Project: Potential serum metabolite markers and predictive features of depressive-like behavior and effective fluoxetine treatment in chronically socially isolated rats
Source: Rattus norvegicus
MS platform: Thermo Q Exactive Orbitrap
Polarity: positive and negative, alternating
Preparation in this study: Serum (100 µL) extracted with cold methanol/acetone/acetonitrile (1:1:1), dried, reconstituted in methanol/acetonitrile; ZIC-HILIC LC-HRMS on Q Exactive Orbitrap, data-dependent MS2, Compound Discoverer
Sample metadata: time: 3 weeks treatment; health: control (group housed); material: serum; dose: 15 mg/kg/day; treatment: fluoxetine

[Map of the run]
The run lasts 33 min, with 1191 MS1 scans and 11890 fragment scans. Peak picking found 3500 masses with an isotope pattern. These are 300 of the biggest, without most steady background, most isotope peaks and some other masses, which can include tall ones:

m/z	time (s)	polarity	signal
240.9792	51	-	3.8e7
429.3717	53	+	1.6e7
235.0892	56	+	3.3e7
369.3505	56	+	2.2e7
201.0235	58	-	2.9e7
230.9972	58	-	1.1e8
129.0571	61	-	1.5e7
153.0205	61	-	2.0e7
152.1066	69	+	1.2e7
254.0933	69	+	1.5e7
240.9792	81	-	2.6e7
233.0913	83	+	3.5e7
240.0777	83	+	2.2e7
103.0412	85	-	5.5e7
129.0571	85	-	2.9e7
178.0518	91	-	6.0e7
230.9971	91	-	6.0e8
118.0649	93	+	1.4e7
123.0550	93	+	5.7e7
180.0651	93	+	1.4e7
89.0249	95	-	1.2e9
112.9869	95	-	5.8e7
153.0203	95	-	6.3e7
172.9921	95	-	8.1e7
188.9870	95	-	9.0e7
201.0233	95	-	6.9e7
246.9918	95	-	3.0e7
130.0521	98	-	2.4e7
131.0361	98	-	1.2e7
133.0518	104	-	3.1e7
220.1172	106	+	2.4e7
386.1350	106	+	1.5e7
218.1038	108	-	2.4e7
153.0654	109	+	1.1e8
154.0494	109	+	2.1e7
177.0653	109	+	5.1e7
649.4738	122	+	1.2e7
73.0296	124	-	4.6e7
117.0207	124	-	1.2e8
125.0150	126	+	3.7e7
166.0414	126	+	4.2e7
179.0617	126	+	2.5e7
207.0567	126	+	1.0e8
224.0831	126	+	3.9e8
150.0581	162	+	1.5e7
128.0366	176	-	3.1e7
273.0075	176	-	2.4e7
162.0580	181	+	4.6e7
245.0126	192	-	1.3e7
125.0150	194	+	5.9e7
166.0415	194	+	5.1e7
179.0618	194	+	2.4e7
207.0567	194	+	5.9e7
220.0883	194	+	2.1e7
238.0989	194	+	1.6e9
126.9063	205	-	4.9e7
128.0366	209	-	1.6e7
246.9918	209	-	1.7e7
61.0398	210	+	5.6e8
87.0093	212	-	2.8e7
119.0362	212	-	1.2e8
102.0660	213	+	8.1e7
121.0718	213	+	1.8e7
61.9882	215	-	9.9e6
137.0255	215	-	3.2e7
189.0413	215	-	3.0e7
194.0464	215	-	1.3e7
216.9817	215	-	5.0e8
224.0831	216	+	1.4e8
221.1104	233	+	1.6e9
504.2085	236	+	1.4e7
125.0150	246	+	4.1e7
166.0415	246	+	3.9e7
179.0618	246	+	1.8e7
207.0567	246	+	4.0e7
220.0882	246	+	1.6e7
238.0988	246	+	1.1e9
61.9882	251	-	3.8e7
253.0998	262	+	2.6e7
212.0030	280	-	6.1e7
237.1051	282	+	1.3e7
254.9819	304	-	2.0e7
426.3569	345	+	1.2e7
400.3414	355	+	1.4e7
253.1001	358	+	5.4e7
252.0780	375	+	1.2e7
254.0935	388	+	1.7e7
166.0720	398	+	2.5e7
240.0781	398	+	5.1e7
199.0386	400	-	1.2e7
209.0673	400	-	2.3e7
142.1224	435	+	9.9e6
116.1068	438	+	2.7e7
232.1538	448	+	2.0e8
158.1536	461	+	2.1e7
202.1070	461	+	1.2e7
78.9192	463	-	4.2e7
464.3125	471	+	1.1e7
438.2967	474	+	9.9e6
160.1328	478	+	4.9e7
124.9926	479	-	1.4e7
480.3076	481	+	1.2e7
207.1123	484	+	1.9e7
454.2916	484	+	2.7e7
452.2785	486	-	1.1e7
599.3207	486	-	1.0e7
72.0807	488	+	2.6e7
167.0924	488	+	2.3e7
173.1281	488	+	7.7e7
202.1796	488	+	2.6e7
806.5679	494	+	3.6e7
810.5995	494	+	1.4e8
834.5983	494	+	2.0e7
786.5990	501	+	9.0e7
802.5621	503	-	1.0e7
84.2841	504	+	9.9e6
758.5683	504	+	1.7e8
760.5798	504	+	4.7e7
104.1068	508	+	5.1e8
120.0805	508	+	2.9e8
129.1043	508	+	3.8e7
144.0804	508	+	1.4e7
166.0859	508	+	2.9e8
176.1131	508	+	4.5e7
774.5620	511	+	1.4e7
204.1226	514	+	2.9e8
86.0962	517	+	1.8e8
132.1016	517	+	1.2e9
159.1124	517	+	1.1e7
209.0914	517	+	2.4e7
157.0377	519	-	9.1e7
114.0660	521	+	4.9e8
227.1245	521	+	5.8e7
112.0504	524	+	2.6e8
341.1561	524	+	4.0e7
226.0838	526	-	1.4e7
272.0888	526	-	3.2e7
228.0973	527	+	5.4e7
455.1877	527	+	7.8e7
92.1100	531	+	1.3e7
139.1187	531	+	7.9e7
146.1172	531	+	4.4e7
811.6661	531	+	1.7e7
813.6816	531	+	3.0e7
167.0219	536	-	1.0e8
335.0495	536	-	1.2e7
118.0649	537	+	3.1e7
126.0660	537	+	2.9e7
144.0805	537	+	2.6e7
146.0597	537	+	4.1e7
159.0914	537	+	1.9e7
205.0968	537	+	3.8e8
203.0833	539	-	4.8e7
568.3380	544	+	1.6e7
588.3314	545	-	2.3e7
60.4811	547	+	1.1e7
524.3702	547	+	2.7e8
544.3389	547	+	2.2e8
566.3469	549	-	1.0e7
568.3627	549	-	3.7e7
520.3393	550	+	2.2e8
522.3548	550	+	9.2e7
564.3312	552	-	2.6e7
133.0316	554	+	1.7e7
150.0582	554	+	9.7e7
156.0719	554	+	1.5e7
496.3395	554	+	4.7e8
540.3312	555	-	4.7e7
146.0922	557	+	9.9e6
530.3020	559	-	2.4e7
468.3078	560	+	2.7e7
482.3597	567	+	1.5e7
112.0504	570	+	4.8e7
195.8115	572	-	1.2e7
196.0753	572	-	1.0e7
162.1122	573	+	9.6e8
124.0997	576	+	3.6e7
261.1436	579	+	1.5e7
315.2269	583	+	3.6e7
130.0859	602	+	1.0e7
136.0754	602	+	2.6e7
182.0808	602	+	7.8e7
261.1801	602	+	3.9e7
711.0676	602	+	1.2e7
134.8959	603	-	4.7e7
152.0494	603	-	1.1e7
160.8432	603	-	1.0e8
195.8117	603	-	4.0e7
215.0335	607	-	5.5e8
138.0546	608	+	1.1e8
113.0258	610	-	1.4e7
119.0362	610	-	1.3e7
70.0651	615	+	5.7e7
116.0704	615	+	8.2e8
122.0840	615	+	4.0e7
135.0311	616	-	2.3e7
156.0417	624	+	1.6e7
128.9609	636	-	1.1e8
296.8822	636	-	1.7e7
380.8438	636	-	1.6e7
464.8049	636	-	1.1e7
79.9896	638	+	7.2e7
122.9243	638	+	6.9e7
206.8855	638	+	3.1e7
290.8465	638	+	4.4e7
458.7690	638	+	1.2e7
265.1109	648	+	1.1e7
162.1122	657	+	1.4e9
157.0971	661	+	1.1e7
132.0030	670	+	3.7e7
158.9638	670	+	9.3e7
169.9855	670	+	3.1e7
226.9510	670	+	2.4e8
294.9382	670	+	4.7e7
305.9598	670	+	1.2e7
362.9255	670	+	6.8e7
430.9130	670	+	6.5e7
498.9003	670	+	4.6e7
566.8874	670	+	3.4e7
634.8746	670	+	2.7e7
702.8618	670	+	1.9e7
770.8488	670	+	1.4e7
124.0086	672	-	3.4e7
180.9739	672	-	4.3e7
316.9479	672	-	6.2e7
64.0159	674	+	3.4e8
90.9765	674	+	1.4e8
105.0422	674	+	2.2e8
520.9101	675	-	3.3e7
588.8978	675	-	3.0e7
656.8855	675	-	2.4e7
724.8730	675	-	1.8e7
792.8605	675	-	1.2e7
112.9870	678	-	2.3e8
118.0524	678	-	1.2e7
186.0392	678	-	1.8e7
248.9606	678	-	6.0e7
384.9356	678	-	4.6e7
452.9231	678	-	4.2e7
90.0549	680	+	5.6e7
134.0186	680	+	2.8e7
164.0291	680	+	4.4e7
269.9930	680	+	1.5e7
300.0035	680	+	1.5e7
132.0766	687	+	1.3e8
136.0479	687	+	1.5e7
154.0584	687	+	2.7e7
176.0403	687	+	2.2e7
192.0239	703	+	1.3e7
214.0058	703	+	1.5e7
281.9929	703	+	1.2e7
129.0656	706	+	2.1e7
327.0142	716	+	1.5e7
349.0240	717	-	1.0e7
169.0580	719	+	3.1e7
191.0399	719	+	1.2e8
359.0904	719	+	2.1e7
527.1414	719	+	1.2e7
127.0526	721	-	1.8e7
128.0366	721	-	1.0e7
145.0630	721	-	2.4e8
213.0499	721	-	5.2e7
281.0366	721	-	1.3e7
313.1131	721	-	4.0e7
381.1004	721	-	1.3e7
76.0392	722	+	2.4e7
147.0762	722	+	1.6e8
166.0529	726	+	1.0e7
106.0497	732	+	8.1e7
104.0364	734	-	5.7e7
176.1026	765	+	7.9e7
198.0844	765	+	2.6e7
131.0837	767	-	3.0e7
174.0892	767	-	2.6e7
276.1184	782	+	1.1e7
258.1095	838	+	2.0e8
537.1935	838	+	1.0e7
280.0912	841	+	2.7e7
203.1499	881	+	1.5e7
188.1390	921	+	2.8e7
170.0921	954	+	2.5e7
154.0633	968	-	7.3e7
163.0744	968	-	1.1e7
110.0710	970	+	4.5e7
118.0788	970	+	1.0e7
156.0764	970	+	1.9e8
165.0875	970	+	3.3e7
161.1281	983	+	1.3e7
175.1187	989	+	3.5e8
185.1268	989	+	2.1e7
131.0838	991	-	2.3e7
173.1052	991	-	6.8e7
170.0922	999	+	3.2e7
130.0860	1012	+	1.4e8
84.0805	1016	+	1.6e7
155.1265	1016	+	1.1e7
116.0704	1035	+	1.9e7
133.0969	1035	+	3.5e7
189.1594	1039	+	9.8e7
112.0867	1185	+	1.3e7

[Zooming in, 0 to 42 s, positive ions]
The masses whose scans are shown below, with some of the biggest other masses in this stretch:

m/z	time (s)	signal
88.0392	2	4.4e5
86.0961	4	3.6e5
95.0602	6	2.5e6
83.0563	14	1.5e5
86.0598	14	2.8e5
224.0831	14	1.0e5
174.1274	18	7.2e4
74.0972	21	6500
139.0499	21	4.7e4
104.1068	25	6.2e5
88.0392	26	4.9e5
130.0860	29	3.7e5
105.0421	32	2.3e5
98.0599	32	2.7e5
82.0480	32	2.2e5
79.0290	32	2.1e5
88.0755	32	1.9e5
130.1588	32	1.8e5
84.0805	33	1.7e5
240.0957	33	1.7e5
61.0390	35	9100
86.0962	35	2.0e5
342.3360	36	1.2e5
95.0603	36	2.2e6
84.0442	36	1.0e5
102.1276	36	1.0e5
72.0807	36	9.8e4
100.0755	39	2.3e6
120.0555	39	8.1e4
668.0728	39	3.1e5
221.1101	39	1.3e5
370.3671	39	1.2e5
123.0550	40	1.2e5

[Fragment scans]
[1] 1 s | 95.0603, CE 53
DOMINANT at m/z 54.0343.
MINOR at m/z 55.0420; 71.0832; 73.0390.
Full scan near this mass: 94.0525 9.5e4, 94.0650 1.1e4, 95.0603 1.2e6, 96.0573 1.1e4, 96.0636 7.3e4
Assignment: Composition C5H7N2+; not identified further. Estimated probability 0.97.
Peaks: m/z 54.0343 C3H4N+

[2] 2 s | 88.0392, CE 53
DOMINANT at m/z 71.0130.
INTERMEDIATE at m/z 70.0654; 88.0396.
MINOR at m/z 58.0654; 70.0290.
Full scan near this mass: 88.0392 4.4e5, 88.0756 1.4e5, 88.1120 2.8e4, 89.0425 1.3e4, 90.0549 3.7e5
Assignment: Composition C3H6NO2+; not identified further. Estimated probability 1.00.
Peaks: m/z 71.0130 C3H3O2+; m/z 88.0396 C3H6NO2+ precursor

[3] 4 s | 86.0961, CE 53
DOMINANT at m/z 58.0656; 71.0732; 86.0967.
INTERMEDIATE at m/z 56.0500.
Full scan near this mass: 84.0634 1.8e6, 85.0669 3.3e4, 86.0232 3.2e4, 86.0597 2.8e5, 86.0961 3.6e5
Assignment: Composition C5H12N+; not identified further. Estimated probability 1.00. Class: Organonitrogen compounds.
Peaks: m/z 56.0500 C3H6N+; m/z 58.0656 C3H8N+; m/z 86.0967 C5H12N+ precursor

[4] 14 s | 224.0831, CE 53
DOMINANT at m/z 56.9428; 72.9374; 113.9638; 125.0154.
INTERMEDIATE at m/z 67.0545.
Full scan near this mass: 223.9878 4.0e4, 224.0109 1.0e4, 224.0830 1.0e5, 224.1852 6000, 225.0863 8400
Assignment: Composition C12H15ClNO+; not identified further. Estimated probability 0.91.
Peaks: m/z 67.0545 C5H7+; m/z 125.0154 C7H6Cl+

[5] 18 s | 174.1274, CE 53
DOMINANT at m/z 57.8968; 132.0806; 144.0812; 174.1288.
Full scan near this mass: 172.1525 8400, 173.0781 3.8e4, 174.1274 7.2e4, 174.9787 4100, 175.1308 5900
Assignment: Composition C12H16N+; not identified further. Estimated probability 0.97.
Peaks: m/z 132.0806 C9H10N+; m/z 144.0812 C10H10N+; m/z 174.1288 C12H16N+ precursor
Chance of each structure: 1,3,3-trimethyl-2-methylideneindole, C=C1N(C)c2ccccc2C1(C)C as [M+H]+: 0.07; 2',7-dimethylspiro[1,2-dihydroindole-3,1'-cyclopropane], Cc1cccc2c1NCC21CC1C as [M+H]+: 0.04; Pentedrone, CCCC(NC)C(=O)c1ccccc1 as [M+H-H2O]+: 0.03; none of these: 0.86

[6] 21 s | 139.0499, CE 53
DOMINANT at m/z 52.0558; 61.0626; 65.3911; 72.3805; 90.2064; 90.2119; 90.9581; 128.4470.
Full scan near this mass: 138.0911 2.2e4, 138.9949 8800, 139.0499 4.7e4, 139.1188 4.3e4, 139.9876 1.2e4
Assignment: Ion C6H7N2O2+, likely [M+H]+ of C6H6N2O2; structure open. Some main peaks are unassigned, so the spectrum may be mixed. The spectrum may be mixed.

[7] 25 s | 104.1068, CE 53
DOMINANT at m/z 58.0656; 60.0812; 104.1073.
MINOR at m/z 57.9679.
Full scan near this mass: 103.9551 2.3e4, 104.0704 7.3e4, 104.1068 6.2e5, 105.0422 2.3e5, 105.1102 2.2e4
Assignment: Composition C5H14NO+; not identified further. Estimated probability 1.00. Class: Organonitrogen compounds.
Peaks: m/z 58.0656 C3H8N+; m/z 60.0812 C3H10N+; m/z 104.1073 C5H14NO+ precursor

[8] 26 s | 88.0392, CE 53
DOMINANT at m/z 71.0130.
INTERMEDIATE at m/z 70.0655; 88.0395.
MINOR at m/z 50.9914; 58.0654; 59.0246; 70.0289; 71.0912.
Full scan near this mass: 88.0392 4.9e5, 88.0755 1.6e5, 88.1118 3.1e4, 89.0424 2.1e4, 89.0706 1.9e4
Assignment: Composition C3H6NO2+; not identified further. Estimated probability 1.00.
Peaks: m/z 71.0130 C3H3O2+; m/z 88.0395 C3H6NO2+ precursor

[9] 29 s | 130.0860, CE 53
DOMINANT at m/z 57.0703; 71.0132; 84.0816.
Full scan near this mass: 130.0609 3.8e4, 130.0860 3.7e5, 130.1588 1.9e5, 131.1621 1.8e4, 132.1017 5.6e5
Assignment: Composition C6H12NO2+; not identified further. Estimated probability 0.99.
Peaks: m/z 57.0703 C4H9+; m/z 71.0132 C3H3O2+; m/z 84.0816 C5H10N+
Chance of each structure: NC(CC1CC1)C(=O)O as [M+H]+: 0.07; 4-Methyl-2-pyroolidine carboxylic acid, CC1CNC(C(=O)O)C1 as [M+H]+: 0.05; Hydroxyisoleucine, CC(O)C(C)C(N)C(=O)O as [M+H-H2O]+: 0.04; none of these: 0.84

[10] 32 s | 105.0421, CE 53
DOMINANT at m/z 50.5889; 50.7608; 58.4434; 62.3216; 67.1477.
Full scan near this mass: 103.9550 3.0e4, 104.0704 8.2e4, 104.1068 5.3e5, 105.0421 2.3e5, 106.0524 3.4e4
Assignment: Composition C4H6N2Na+; not identified further. This ion alone may not settle the call. Some main peaks are unassigned, so the spectrum may be mixed.

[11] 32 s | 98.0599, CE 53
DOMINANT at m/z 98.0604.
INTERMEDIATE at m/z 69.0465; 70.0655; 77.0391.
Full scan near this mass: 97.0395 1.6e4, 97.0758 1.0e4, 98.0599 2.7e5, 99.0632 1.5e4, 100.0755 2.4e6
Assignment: Composition C5H8NO+; not identified further.

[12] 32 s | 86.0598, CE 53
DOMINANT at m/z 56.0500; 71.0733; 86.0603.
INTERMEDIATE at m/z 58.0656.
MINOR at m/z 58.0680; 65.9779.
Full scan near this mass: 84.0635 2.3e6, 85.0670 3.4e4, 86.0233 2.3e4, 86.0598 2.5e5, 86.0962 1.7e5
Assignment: Ion C4H8NO+, likely [M+H]+ of C4H7NO; structure open.

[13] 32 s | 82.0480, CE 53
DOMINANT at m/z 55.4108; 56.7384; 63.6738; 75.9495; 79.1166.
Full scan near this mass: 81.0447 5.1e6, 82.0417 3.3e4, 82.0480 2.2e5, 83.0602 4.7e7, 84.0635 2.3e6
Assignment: Composition C4H5N2+; not identified further. The selected precursor is its M+1 isotope peak.

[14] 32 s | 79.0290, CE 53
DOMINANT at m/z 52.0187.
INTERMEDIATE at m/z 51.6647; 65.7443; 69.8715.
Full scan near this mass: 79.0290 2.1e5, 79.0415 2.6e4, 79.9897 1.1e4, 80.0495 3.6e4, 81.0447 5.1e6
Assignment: Ion C4H3N2+, likely [M+H]+ of C4H2N2; structure open. A better scan would help confirm this. Estimated probability 0.78.
Peaks: m/z 52.0187 C3H2N+

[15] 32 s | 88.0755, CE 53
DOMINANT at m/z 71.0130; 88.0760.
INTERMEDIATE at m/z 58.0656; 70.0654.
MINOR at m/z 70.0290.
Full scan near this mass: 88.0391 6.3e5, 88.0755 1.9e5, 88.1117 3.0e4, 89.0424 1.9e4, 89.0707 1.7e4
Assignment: Composition C4H10NO+; not identified further. Some main peaks are unassigned, so the spectrum may be mixed. The spectrum may be mixed.

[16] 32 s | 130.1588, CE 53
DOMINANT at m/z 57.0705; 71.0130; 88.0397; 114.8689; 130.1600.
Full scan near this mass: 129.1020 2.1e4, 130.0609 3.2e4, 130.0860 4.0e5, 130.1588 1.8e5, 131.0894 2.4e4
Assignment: Composition C8H20N+; not identified further. Some main peaks are unassigned, so the spectrum may be mixed. The spectrum may be mixed.

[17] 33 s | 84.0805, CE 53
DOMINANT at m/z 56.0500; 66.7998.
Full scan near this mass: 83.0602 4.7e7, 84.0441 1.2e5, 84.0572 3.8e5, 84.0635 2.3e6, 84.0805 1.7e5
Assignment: Composition C5H10N+; not identified further. A better scan would help confirm this. Estimated probability 0.98. The spectrum may be mixed.
Peaks: m/z 56.0500 C3H6N+
Chance of each structure for C5H9N [M+H]+: Pentanenitrile, CCCCC#N: 0.13; 2-Methylbutyronitrile, CCC(C)C#N: 0.04; none of these: 0.83

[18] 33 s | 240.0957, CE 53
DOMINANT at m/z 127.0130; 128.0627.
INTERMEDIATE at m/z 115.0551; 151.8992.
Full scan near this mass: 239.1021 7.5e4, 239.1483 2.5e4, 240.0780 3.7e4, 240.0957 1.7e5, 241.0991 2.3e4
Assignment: Composition C13H17ClNO+; not identified further. The selected precursor is its M+2 isotope peak.

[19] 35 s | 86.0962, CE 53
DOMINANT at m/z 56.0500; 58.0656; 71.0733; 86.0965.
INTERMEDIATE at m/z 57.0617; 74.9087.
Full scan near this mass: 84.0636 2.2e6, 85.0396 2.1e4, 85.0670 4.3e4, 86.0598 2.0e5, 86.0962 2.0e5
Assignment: Composition C5H12N+; not identified further. Estimated probability 1.00. Class: Organonitrogen compounds.
Peaks: m/z 56.0500 C3H6N+; m/z 58.0656 C3H8N+; m/z 86.0965 C5H12N+ precursor

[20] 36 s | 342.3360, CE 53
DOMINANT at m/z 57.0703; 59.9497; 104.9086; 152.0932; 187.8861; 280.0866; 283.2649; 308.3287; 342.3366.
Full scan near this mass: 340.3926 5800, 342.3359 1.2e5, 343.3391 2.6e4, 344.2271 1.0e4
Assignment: Composition C21H44NO2+; not identified further.

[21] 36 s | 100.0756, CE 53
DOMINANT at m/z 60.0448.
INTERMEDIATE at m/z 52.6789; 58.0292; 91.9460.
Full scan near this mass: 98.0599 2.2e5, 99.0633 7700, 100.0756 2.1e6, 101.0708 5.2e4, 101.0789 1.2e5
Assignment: Composition C5H10NO+; not identified further. Estimated probability 1.00.
Peaks: m/z 58.0292 C2H4NO+; m/z 60.0448 C2H6NO+

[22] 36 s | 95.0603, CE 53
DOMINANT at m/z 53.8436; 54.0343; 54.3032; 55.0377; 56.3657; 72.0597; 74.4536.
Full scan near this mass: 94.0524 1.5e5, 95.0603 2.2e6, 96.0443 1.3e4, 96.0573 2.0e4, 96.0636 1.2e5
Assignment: Best ion formula, uncertain: C5H7N2+. Some main peaks are unassigned, so the spectrum may be mixed.

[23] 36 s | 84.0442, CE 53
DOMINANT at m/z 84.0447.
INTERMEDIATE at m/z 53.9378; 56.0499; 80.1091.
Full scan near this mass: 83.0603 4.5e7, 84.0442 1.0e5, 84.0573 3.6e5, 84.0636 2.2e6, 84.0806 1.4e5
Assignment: Ion C4H6NO+, likely [M+H]+ of C4H5NO; structure open. The spectrum may be mixed.

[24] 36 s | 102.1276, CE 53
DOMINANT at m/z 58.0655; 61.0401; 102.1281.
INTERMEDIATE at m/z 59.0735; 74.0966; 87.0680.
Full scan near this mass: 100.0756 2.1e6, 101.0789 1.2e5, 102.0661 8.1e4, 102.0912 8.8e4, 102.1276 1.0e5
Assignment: Ion C6H16N+, likely [M+H]+ of C6H15N; structure open. The spectrum may be mixed.

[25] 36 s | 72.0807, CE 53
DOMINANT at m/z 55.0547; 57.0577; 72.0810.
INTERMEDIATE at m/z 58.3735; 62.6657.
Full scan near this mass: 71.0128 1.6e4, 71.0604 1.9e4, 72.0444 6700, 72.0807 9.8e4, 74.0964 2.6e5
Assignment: Ion C4H10N+, likely [M+H]+ of C4H9N; structure open. A better scan would help confirm this. Estimated probability 0.80.
Peaks: m/z 55.0547 C4H7+; m/z 72.0810 C4H10N+ precursor

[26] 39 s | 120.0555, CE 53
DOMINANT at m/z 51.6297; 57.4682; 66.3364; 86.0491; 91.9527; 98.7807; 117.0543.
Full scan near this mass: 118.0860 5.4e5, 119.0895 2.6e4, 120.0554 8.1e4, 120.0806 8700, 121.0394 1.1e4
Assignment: Best ion formula, uncertain: C6H6N3+. Some main peaks are unassigned, so the spectrum may be mixed.

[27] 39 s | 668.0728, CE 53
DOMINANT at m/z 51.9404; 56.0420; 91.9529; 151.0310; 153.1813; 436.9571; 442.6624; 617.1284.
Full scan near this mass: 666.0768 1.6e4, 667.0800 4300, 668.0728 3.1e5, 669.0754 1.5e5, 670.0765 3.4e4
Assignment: Likely inorganic or metal-containing ion. A better scan would help confirm this. Estimated probability 0.78.

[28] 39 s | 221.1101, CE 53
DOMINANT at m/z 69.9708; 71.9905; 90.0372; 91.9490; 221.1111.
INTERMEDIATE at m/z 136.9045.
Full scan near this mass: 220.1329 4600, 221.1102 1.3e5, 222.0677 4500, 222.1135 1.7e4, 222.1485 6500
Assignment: Likely Xylazine, Cc1cccc(C)c1NC1=NCCCS1 (C12H16N2S, [M+H]+). Estimated probability 0.71. Class: Benzene and substituted derivatives.
Peaks: m/z 71.9905 C2H2NS+; m/z 90.0372 C3H8NS+; m/z 221.1111 C12H17N2S+ precursor
Chance of each structure for C12H16N2S [M+H]+: Xylazine, Cc1cccc(C)c1NC1=NCCCS1: 0.71; N-(2,5-dimethylphenyl)-5,6-dihydro-4H-1,3-thiazin-2-amine, Cc1ccc(C)c(NC2=NCCCS2)c1: 0.03; none of these: 0.26

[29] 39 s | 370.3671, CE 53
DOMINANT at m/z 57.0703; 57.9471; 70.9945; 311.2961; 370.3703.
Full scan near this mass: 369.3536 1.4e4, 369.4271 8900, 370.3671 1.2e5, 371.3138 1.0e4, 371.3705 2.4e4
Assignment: Composition C23H48NO2+; not identified further. Estimated probability 0.94.
Peaks: m/z 57.0703 C4H9+; m/z 311.2961 C20H39O2+; m/z 370.3703 C23H48NO2+ precursor

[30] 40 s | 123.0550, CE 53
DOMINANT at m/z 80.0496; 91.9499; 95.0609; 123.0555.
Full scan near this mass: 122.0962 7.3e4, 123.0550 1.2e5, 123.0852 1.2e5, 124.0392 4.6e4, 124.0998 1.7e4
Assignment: Ion C6H7N2O+, likely [M+H]+ of C6H6N2O; structure open. Estimated probability 0.79. The spectrum may be mixed.
Peaks: m/z 80.0496 C5H6N+; m/z 95.0609 C5H7N2+; m/z 123.0555 C6H7N2O+ precursor
Chance of each structure for C6H6N2O [M+H]+: Isonicotinamide, NC(=O)c1ccncc1: 0.13; Nicotinamide, NC(=O)c1cccnc1: 0.08; 2,5-dihydro-1H-pyrrolo[3,4-c]pyrrol-3-one, O=C1NCc2c[nH]cc21: 0.03; 4,5-dihydro-1H-pyrrolo[3,4-b]pyrrol-6-one, O=C1NCc2cc[nH]c21: 0.03; none of these: 0.73

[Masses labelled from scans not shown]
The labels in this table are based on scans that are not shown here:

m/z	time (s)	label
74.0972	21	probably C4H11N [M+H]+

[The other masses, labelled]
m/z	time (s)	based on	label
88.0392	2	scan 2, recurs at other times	C3H6NO2+ (perhaps background, or a peak's tail)
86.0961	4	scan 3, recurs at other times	C5H12N+ (perhaps background, or a peak's tail)
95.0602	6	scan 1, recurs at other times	C5H7N2+ (perhaps background, or a peak's tail)
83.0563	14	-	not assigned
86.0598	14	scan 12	probably C4H7NO [M+H]+
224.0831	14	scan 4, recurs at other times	C12H15ClNO+ (perhaps background, or a peak's tail)
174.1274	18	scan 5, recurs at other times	C12H16N+ (perhaps background, or a peak's tail)
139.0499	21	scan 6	probably C6H6N2O2 [M+H]+ (the spectrum may be mixed)
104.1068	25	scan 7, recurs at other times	C5H14NO+ (perhaps background, or a peak's tail)
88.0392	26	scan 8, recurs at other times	C3H6NO2+ (perhaps background, or a peak's tail)
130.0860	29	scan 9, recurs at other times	C6H12NO2+ (perhaps background, or a peak's tail)
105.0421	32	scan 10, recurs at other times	probably C4H6N2Na+ (the spectrum may be mixed) (perhaps background, or a peak's tail)
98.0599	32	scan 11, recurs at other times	probably C5H8NO+ (perhaps background, or a peak's tail)
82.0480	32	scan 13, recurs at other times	perhaps an isotope peak of C4H5N2+ (perhaps background, or a peak's tail)
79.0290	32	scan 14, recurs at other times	probably C4H2N2 [M+H]+ (perhaps background, or a peak's tail)
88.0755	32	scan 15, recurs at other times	probably C4H10NO+ (the spectrum may be mixed) (perhaps background, or a peak's tail)
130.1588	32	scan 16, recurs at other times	probably C8H20N+ (the spectrum may be mixed) (perhaps background, or a peak's tail)
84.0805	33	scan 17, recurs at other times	probably C5H10N+ (the spectrum may be mixed) (perhaps background, or a peak's tail)
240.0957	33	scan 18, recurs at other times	perhaps an isotope peak of C13H17ClNO+ (perhaps background, or a peak's tail)
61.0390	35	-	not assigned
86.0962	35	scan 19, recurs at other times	C5H12N+ (perhaps background, or a peak's tail)
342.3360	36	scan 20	probably C21H44NO2+
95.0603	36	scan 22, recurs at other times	tentatively C5H7N2+ (the spectrum may be mixed) (perhaps background, or a peak's tail)
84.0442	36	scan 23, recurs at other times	probably C4H5NO [M+H]+ (the spectrum may be mixed) (perhaps background, or a peak's tail)
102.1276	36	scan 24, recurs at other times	probably C6H15N [M+H]+ (the spectrum may be mixed) (perhaps background, or a peak's tail)
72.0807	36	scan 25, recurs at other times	probably C4H9N [M+H]+ (perhaps background, or a peak's tail)
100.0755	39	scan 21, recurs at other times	C5H10NO+ (perhaps background, or a peak's tail)
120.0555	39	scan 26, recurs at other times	tentatively C6H6N3+ (the spectrum may be mixed) (perhaps background, or a peak's tail)
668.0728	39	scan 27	probably an inorganic or metal-containing ion
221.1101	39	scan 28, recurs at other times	likely Xylazine, C12H16N2S [M+H]+ (perhaps background, or a peak's tail)
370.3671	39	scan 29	C23H48NO2+
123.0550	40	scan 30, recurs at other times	probably C6H6N2O [M+H]+ (the spectrum may be mixed) (perhaps background, or a peak's tail)